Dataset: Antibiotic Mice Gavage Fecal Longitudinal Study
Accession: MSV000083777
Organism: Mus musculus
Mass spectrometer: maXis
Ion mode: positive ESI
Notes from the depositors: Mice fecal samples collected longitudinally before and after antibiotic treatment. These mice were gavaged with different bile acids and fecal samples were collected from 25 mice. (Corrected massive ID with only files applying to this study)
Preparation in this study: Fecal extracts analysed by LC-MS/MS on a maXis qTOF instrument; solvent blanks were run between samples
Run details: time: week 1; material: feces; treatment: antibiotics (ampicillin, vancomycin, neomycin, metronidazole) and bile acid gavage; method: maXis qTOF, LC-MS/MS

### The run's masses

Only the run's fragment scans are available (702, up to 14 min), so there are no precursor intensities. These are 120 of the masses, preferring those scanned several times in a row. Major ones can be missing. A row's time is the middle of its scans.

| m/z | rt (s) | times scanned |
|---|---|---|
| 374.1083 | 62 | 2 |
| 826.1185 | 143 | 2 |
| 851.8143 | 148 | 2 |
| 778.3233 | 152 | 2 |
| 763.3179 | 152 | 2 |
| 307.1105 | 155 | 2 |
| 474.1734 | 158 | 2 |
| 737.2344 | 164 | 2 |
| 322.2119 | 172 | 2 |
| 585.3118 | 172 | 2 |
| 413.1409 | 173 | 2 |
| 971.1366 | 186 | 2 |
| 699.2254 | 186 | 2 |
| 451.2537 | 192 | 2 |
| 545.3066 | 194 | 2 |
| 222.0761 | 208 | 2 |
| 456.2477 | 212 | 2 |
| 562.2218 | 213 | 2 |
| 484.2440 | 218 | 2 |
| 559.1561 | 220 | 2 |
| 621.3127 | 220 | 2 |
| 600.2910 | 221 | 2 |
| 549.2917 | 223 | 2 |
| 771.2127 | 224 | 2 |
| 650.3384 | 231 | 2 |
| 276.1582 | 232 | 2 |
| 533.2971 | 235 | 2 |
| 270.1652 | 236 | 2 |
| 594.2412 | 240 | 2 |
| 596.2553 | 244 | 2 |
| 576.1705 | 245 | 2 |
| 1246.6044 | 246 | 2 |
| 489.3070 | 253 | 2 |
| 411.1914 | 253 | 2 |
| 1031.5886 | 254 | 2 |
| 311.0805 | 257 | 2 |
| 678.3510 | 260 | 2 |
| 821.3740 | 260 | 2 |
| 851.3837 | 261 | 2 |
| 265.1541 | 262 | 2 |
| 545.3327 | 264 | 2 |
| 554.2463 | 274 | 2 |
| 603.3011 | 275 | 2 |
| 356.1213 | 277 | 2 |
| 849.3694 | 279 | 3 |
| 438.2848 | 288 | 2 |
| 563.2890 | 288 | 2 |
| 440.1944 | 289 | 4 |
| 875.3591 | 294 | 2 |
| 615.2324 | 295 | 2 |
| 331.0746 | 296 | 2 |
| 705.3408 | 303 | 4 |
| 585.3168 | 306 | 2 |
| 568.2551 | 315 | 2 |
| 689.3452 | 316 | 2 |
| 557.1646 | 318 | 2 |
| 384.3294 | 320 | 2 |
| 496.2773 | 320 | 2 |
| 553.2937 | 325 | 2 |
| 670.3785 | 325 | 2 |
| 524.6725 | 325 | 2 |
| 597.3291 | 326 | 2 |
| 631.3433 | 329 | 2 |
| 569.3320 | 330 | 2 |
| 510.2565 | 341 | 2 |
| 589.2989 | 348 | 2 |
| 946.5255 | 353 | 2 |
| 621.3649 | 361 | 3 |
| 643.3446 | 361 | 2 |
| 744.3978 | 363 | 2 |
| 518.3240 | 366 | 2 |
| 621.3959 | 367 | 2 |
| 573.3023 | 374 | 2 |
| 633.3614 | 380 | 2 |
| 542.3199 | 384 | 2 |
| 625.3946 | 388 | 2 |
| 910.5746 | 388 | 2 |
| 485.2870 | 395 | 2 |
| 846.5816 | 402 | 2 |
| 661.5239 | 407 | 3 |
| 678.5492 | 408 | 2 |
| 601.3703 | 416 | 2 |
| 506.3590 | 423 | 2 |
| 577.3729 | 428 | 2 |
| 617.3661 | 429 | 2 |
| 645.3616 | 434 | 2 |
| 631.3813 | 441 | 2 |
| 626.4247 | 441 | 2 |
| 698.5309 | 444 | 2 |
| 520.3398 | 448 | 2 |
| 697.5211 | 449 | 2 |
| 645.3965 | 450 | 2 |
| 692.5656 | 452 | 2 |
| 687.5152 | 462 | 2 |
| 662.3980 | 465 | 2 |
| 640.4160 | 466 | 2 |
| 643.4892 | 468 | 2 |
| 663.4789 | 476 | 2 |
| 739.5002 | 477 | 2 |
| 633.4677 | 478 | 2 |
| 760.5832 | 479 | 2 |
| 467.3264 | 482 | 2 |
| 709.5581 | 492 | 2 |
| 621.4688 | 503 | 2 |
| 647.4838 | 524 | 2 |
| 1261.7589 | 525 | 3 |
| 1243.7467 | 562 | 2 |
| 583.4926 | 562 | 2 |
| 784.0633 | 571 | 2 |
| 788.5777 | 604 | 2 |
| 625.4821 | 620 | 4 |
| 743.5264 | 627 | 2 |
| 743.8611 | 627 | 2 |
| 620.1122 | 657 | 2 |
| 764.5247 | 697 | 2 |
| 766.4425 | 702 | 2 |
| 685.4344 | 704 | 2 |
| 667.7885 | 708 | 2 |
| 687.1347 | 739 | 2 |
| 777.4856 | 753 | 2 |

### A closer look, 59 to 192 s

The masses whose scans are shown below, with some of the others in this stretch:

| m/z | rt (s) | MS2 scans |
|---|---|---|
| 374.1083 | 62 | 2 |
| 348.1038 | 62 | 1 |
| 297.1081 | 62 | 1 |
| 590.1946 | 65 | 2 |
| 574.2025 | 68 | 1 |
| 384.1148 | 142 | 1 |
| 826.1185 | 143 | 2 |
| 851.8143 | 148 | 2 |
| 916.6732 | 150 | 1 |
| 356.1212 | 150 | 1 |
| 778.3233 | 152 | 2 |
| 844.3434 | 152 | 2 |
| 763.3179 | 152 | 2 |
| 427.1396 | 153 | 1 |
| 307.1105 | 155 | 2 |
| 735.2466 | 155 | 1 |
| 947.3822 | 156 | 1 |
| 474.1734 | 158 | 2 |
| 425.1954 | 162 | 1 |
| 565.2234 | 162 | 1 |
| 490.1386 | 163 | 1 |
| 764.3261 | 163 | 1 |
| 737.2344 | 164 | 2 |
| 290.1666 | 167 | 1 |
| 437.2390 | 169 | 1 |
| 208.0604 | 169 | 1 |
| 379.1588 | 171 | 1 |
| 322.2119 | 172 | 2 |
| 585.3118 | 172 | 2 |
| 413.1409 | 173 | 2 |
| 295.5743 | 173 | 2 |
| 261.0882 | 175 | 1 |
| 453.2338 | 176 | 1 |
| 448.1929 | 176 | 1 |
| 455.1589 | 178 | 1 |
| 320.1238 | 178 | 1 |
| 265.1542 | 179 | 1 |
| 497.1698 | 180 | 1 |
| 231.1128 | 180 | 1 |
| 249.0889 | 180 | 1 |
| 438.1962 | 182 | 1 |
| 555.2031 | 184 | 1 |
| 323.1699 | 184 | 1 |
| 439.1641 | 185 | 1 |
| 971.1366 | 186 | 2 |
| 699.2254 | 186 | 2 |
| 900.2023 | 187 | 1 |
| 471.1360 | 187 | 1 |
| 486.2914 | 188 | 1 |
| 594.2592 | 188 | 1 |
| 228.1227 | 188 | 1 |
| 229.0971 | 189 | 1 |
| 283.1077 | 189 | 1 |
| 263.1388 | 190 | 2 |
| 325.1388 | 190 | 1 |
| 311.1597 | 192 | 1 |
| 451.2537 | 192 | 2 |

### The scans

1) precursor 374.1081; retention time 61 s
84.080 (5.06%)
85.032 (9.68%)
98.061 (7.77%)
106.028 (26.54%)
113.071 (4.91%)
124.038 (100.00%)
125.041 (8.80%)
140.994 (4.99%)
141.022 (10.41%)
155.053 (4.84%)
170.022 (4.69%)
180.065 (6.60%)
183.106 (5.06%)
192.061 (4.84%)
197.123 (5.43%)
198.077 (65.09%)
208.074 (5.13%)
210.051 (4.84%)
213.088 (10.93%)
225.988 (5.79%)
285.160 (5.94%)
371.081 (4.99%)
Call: Ion formula C15H20NO10+; adduct and structure open. A better scan would help confirm this.
Assigned peaks: 84.080 = C5H10N+; 98.061 = C5H8NO+; 106.028 = C6H4NO+; 124.038 = C6H6NO2+; 180.065 = C9H10NO3+; 208.074 = C14H10NO+

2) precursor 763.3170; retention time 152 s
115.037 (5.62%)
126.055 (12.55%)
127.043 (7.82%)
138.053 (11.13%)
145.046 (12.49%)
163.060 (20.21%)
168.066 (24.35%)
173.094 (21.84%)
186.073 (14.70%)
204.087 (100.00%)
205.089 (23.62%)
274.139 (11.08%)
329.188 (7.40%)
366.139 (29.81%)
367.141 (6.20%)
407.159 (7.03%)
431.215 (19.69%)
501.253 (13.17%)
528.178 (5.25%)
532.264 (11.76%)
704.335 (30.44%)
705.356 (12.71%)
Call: Fragments with one fitting formula: 168.066 C8H10NO3+, 126.055 C6H8NO2+. Formula: undetermined. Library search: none.

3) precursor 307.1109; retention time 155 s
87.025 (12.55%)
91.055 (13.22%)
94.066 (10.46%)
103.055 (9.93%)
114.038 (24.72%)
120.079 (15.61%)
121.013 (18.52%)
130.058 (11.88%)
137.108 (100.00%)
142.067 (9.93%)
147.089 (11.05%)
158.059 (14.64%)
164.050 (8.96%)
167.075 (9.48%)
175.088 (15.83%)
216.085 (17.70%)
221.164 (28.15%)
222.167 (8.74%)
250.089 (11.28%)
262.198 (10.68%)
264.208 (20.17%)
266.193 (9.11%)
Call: Fragments with one fitting formula: 94.066 C6H8N+, 91.055 C7H7+. Formula: undetermined. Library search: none.

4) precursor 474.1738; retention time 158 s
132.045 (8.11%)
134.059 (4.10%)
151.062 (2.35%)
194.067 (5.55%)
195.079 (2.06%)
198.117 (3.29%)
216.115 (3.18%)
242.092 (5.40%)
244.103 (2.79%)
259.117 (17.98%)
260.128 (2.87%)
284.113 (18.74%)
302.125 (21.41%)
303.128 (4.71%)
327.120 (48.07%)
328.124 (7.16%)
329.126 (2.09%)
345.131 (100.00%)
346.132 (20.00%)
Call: [M+H]+ of C20H23N7O7, probably Folinic acid, Nc1nc(=O)c2c([nH]1)NCC(CNc1ccc(C(=O)NC(CCC(=O)O)C(=O)O)cc1)N2C=O.
Chance of each structure for C20H23N7O7 [M+H]+: Folinic acid, Nc1nc(=O)c2c([nH]1)NCC(CNc1ccc(C(=O)NC(CCC(=O)O)C(=O)O)cc1)N2C=O, p=0.75; CN1C(=O)c2nc(N)nc(=O)n2CC1CNc1ccc(C(=O)NC(CCC(=O)O)C(=O)O)cc1, p=0.05; 10-Formyltetrahydrofolate, Nc1nc2c(c(=O)[nH]1)NC(CN(C=O)c1ccc(C(=O)NC(CCC(=O)O)C(=O)O)cc1)CN2, p=0.03; other, p=0.17
Assigned peaks: 132.045 = C8H6NO+; 134.059 = C8H8NO+; 194.067 = C7H8N5O2+; 242.092 = C13H12N3O2+; 345.131 = C15H17N6O4+

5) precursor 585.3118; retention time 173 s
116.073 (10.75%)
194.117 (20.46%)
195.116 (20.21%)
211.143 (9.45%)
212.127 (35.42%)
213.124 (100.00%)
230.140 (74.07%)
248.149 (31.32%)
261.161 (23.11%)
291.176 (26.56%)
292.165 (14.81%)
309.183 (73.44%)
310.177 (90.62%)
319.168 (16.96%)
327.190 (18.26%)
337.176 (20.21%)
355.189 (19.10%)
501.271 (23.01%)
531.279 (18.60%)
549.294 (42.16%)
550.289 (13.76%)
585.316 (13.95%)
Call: Likely formula C27H44N4O10 ([M+H]+, ion C27H45N4O10+).
Chance of each structure for C27H44N4O10 [M+H]+: CC(C)CC(NCC(=O)C(O)C(O)C(O)CO)C(=O)N1CCCC1C(=O)N1CCCC1C(=O)N1CCCC1C(=O)O (in silico), p=0.15; CCC(C)C(NCC(=O)C(O)C(O)C(O)CO)C(=O)N1CCCC1C(=O)N1CCCC1C(=O)N1CCCC1C(=O)O (in silico), p=0.05; other, p=0.80
Assigned peaks: 194.117 = C11H16NO2+; 195.116 = C15H15+; 211.143 = C11H19N2O2+; 212.127 = C11H18NO3+; 230.140 = C14H18N2O+•; 248.149 = C11H22NO5+; 292.165 = C15H22N3O3+; 319.168 = C22H23O2+; 327.190 = C16H27N2O5+; 337.176 = C17H25N2O5+; 531.279 = C27H39N4O7+ (3 H2O lost); 585.316 = C27H45N4O10+ (precursor)

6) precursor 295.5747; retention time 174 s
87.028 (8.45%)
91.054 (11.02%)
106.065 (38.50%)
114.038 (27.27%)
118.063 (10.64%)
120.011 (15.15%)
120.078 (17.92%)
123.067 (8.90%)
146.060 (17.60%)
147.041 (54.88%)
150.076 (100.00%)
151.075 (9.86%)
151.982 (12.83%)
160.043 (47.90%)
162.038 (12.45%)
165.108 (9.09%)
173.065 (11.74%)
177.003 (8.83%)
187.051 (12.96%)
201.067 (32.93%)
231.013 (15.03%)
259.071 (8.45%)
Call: Fragments with one fitting formula: 91.054 C7H7+. Formula: undetermined. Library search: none.

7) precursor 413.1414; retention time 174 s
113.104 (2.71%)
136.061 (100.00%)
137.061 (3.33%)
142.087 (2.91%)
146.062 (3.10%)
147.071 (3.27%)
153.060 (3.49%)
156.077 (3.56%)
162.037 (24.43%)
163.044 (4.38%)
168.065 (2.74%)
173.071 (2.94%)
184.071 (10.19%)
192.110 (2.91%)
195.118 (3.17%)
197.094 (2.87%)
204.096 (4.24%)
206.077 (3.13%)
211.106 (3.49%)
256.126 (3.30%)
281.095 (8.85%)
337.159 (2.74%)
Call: [M+H]+ of C15H20N6O8; best candidate, uncertain: N6-Threonylcarbamoyladenosine, CC(O)C(NC(=O)Nc1ncnc2c1ncn2C1OC(CO)C(O)C1O)C(=O)O.
Chance of each structure for C15H20N6O8 [M+H]+: N6-Threonylcarbamoyladenosine, CC(O)C(NC(=O)Nc1ncnc2c1ncn2C1OC(CO)C(O)C1O)C(=O)O, p=0.55; CC(O)C(NC(=O)OCC1OC(n2cnc3c(N)ncnc32)C(O)C1O)C(=O)O, p=0.20; other, p=0.25
Assigned peaks: 184.071 = C7H10N3O3+

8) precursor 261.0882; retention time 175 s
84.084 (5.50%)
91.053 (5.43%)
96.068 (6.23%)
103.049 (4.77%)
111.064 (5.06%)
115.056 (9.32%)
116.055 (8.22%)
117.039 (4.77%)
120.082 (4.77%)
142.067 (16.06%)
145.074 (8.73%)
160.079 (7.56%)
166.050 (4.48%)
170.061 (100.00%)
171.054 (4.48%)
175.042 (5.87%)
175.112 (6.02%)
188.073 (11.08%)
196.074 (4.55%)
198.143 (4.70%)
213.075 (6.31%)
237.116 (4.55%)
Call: Ion formula probably C13H13N2O4+. A better scan would help confirm this.

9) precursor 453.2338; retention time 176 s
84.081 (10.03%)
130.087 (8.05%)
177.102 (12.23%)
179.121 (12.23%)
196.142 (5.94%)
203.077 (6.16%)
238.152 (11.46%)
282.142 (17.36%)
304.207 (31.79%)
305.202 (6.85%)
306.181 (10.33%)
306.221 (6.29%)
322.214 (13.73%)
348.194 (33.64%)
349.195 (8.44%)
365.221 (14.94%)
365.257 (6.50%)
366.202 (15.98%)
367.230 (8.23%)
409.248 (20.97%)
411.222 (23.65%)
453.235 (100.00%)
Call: Ion formula probably C21H33N4O7+. A better scan would help confirm this.
Assigned peaks: 84.081 = C5H10N+; 177.102 = C10H13N2O+; 203.077 = C6H11N4O4+; 306.181 = C16H24N3O3+; 366.202 = C18H28N3O5+ (C3H5NO2 lost); 411.222 = C19H31N4O6+ (C2H2O lost); 453.235 = C21H33N4O7+ (precursor)

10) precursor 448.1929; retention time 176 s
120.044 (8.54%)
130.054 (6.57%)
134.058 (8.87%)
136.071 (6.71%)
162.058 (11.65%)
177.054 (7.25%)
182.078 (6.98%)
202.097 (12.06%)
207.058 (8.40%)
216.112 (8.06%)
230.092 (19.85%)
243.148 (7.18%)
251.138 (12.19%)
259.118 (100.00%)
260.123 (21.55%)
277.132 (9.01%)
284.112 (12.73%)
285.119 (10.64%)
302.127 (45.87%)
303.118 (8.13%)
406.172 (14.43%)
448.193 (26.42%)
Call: Likely formula C19H25N7O6 ([M+H]+, ion C19H26N7O6+). A better scan would help confirm this.
Chance of each structure for C19H25N7O6 [M+H]+: NC1=NC2NCC(CNc3ccc(C(=O)NC(CCC(=O)O)C(=O)O)cc3)NC2C(=O)N1, p=0.42; other, p=0.58
Assigned peaks: 120.044 = C7H6NO+; 136.071 = C3H10N3O3+; 177.054 = C10H9O3+; 202.097 = C11H12N3O+; 216.112 = C12H14N3O+; 230.092 = C12H12N3O2+; 243.148 = C15H19N2O+; 251.138 = C13H19N2O3+; 285.119 = C11H17N4O5+; 303.118 = C13H15N6O3+; 406.172 = C18H24N5O6+ (CH2N2 lost); 448.193 = C19H26N7O6+ (precursor)

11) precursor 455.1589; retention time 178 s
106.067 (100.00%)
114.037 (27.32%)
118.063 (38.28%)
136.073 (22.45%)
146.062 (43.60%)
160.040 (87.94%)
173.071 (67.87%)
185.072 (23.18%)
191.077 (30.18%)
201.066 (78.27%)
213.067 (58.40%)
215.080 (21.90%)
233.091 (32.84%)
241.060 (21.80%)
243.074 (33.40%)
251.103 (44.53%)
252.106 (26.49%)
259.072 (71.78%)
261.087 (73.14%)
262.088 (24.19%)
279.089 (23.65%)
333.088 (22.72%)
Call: Likely formula C19H26N4O7S ([M+H]+, ion C19H27N4O7S+).
Chance of each structure for C19H26N4O7S [M+H]+: CC1(C)SC(C(NC(=O)C(N)c2ccccc2)C(=O)NC(CO)C(=O)O)NC1C(=O)O (in silico), p=0.15; other, p=0.85
Assigned peaks: 114.037 = C5H8NS+; 173.071 = C10H9N2O+; 191.077 = C5H11N4O4+; 233.091 = C12H13N2O3+; 243.074 = C5H15N4O5S+; 251.103 = C12H15N2O4+; 259.072 = C13H11N2O4+; 333.088 = C16H17N2O4S+

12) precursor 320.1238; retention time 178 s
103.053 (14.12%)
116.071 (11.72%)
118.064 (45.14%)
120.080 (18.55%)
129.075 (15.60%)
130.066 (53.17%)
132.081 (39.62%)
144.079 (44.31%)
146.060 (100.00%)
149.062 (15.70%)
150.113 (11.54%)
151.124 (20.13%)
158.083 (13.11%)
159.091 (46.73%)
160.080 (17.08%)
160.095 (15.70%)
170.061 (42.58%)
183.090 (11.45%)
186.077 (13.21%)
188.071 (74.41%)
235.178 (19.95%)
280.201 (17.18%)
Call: Likely formula C15H17N3O5 ([M+H]+, ion C15H18N3O5+).

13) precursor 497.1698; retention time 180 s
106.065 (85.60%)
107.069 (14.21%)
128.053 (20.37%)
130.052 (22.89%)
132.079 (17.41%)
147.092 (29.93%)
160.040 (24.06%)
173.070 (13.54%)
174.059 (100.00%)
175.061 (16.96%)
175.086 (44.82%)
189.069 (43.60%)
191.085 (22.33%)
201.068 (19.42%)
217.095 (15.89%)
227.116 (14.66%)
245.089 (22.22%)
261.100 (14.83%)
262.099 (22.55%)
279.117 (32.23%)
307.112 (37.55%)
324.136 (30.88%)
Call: Reads as calcium adduct ion (CaC17H35N3O9S+).

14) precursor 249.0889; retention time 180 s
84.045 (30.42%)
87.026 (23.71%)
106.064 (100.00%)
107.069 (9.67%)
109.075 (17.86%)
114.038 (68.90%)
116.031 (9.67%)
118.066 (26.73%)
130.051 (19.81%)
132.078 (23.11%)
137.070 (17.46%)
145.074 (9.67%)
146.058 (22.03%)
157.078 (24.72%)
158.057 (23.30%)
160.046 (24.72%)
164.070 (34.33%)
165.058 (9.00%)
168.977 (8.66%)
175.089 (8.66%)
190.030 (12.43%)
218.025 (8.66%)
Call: Fragments with one fitting formula: 118.066 C8H8N+, 106.064 C7H8N+, 84.045 C4H6NO+. Commonly read as 84.045 (glutamate or glutamine fragment), though other structures fit. Formula candidates: C9H17N2O4S+ 0.09. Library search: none.

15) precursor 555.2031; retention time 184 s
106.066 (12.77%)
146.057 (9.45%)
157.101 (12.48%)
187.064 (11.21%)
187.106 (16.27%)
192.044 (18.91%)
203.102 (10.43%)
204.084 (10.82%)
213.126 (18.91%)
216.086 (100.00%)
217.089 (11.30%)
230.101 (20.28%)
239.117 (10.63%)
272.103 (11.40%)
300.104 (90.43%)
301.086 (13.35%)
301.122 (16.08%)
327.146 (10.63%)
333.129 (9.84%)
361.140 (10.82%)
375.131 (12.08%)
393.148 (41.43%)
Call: Neutral losses: C6H10O5 to 393.148. Fragments with one fitting formula: 157.101 C12H13+, 106.066 C7H8N+. Formula candidates: C21H35N2O15+ 0.24. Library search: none.

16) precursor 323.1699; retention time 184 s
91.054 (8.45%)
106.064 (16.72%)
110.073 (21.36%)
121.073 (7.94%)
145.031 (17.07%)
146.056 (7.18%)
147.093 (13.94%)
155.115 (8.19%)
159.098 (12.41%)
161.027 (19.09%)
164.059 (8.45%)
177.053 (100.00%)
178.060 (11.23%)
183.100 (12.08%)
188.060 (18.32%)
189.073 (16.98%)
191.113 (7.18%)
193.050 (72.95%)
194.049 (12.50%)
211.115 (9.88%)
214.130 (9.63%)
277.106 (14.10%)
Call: Fragments with one fitting formula: 106.064 C7H8N+, 91.054 C7H7+. Formula: undetermined. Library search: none.

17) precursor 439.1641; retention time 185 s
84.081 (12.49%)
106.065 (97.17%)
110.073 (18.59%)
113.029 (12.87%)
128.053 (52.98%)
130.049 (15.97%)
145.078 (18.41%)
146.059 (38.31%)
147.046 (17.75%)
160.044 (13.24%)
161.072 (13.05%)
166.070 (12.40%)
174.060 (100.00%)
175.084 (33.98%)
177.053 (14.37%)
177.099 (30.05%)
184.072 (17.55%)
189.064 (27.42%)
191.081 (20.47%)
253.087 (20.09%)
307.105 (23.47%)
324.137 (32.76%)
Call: Likely formula C19H26N4O6S ([M+H]+, ion C19H27N4O6S+). Class: Carboxylic acids and derivatives. A better scan would help confirm this.
Assigned peaks: 84.081 = C5H10N+; 106.065 = C7H8N+; 128.053 = C6H10NS+; 130.049 = C5H8NO3+; 146.059 = C9H8NO+; 147.046 = C6H11O2S+; 177.053 = C8H7N3O2+•; 191.081 = C10H11N2O2+; 324.137 = C15H22N3O3S+

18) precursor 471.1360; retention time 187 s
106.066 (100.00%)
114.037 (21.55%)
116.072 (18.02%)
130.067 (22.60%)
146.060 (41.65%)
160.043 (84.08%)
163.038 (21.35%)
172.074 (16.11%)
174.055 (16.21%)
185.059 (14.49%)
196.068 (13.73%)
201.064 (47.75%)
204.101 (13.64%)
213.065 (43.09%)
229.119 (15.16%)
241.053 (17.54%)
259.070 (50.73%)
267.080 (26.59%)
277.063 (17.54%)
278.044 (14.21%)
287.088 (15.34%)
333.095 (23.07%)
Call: Likely formula C19H26N4O6S2 ([M+H]+, ion C19H27N4O6S2+).
Chance of each structure for C19H26N4O6S2 [M+H]+: CC1(C)SC(=O)C(NC(=O)C(N)c2ccccc2)C(SCC(N)C(=O)O)NC1C(=O)O (in silico), p=0.11; other, p=0.89
Assigned peaks: 114.037 = C5H8NS+; 146.060 = C9H8NO+; 160.043 = C6H10NO2S+; 163.038 = C9H7O3+; 172.074 = C9H8N4+•; 174.055 = C10H8NO2+; 204.101 = C12H14NO2+; 229.119 = C10H17N2O4+; 267.080 = C12H15N2O3S+; 278.044 = C8H12N3O6S+; 287.088 = C12H19N2O2S2+

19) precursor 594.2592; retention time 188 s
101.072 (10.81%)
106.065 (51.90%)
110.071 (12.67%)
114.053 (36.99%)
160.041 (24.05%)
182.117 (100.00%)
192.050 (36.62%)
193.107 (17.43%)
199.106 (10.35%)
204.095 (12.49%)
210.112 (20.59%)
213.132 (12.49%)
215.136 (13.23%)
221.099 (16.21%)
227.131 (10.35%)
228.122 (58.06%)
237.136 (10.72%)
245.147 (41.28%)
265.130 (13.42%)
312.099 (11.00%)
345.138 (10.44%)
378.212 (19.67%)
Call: Fragments with one fitting formula: 110.071 C5H8N3+, 106.065 C7H8N+. Formula: undetermined. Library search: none.

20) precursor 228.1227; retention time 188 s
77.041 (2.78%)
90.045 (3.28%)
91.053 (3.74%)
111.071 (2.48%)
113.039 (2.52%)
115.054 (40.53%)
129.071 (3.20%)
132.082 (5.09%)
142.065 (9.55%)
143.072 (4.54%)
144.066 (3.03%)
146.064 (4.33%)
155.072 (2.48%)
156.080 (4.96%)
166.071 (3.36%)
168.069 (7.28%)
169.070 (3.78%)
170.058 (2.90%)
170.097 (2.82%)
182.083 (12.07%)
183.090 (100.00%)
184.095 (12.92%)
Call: Formula: undetermined. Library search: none.

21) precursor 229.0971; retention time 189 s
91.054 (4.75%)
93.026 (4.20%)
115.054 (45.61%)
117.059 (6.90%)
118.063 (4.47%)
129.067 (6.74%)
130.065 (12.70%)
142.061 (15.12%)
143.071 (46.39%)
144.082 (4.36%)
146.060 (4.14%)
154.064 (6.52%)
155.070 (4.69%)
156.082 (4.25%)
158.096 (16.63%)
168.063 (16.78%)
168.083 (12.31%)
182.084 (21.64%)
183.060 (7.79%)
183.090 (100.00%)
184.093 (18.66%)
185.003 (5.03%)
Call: Ion formula C13H13N2O2+; adduct and structure open. A better scan would help confirm this.

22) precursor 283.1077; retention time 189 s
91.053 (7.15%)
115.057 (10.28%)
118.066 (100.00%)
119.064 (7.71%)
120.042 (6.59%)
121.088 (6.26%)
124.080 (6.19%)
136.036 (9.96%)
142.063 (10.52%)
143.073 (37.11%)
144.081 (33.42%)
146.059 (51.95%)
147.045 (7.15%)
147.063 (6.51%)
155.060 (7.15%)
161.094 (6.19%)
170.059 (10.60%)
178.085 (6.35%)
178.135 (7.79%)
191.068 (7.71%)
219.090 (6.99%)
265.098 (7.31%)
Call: Ion formula probably C16H15N2O3+.
Assigned peaks: 91.053 = C7H7+; 143.073 = C10H9N+•; 144.081 = C10H10N+; 146.059 = C9H8NO+; 155.060 = C10H7N2+; 170.059 = C11H8NO+; 178.085 = C10H12NO2+; 219.090 = C15H11N2+ (CH2O2 + H2O lost)

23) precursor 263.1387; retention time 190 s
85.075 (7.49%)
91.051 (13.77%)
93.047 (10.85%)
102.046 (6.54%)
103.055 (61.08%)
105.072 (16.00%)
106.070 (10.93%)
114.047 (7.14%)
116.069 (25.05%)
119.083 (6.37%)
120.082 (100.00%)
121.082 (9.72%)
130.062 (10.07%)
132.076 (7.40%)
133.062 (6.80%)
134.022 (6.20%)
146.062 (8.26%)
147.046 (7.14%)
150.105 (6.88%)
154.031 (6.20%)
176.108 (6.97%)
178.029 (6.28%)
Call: Likely formula C14H18N2O3 ([M+H]+, ion C14H19N2O3+).

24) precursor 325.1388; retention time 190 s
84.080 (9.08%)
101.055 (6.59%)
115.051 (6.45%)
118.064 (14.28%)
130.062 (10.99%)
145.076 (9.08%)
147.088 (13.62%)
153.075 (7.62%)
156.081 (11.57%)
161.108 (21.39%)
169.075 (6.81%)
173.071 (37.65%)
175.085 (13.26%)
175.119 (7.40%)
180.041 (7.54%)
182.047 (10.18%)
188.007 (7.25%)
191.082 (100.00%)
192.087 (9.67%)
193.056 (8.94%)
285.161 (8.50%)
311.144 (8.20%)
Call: Fragments with one fitting formula: 118.064 C8H8N+, 84.080 C5H10N+. Formula candidates: C15H21N2O6+ 0.36. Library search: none.

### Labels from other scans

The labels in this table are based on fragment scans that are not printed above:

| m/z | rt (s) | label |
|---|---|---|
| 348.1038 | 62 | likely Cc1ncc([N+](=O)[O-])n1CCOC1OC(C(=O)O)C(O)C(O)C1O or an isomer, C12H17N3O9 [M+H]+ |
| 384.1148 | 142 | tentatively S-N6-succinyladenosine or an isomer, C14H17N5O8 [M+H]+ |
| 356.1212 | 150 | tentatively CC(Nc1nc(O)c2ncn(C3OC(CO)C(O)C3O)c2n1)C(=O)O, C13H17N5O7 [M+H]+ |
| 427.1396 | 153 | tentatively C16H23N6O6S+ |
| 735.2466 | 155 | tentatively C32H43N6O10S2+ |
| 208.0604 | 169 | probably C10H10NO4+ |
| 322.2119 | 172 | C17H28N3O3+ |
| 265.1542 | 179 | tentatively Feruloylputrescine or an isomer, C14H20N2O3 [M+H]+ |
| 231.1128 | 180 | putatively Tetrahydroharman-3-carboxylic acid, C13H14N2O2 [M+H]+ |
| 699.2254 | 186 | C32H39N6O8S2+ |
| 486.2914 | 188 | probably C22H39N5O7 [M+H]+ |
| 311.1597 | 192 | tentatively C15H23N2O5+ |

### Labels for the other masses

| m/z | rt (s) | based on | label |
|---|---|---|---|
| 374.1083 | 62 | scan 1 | probably C15H20NO10+ |
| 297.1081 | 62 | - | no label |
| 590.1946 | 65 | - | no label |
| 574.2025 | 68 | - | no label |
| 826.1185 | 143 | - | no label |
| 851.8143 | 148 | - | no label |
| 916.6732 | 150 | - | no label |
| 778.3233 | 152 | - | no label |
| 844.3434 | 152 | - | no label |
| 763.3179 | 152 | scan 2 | no label |
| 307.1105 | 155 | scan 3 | no label |
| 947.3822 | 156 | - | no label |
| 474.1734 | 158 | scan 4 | likely Folinic acid, C20H23N7O7 [M+H]+ |
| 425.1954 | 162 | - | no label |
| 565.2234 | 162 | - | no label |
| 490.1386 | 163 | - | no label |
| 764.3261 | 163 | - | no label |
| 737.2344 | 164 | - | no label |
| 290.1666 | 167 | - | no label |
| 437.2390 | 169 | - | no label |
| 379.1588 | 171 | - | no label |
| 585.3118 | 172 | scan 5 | probably C27H44N4O10 [M+H]+ |
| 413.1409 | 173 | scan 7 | tentatively N6-Threonylcarbamoyladenosine, C15H20N6O8 [M+H]+ |
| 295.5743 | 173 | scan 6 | no label |
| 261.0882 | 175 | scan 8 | tentatively C13H13N2O4+ |
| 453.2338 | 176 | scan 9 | tentatively C21H33N4O7+ |
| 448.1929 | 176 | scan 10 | probably C19H25N7O6 [M+H]+ |
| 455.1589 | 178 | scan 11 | probably C19H26N4O7S [M+H]+ |
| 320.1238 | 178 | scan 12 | probably C15H17N3O5 [M+H]+ |
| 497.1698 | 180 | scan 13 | probably a calcium adduct ion |
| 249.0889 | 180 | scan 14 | no label |
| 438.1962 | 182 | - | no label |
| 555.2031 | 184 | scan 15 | no label |
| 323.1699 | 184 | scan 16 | no label |
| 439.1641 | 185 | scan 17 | probably C19H26N4O6S [M+H]+ |
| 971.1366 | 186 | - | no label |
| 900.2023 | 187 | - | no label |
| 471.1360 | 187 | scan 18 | probably C19H26N4O6S2 [M+H]+ |
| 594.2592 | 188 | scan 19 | no label |
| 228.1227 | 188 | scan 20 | no label |
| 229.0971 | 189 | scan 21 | probably C13H13N2O2+ |
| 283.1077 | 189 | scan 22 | tentatively C16H15N2O3+ |
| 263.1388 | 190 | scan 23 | probably C14H18N2O3 [M+H]+ |
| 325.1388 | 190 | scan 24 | no label |
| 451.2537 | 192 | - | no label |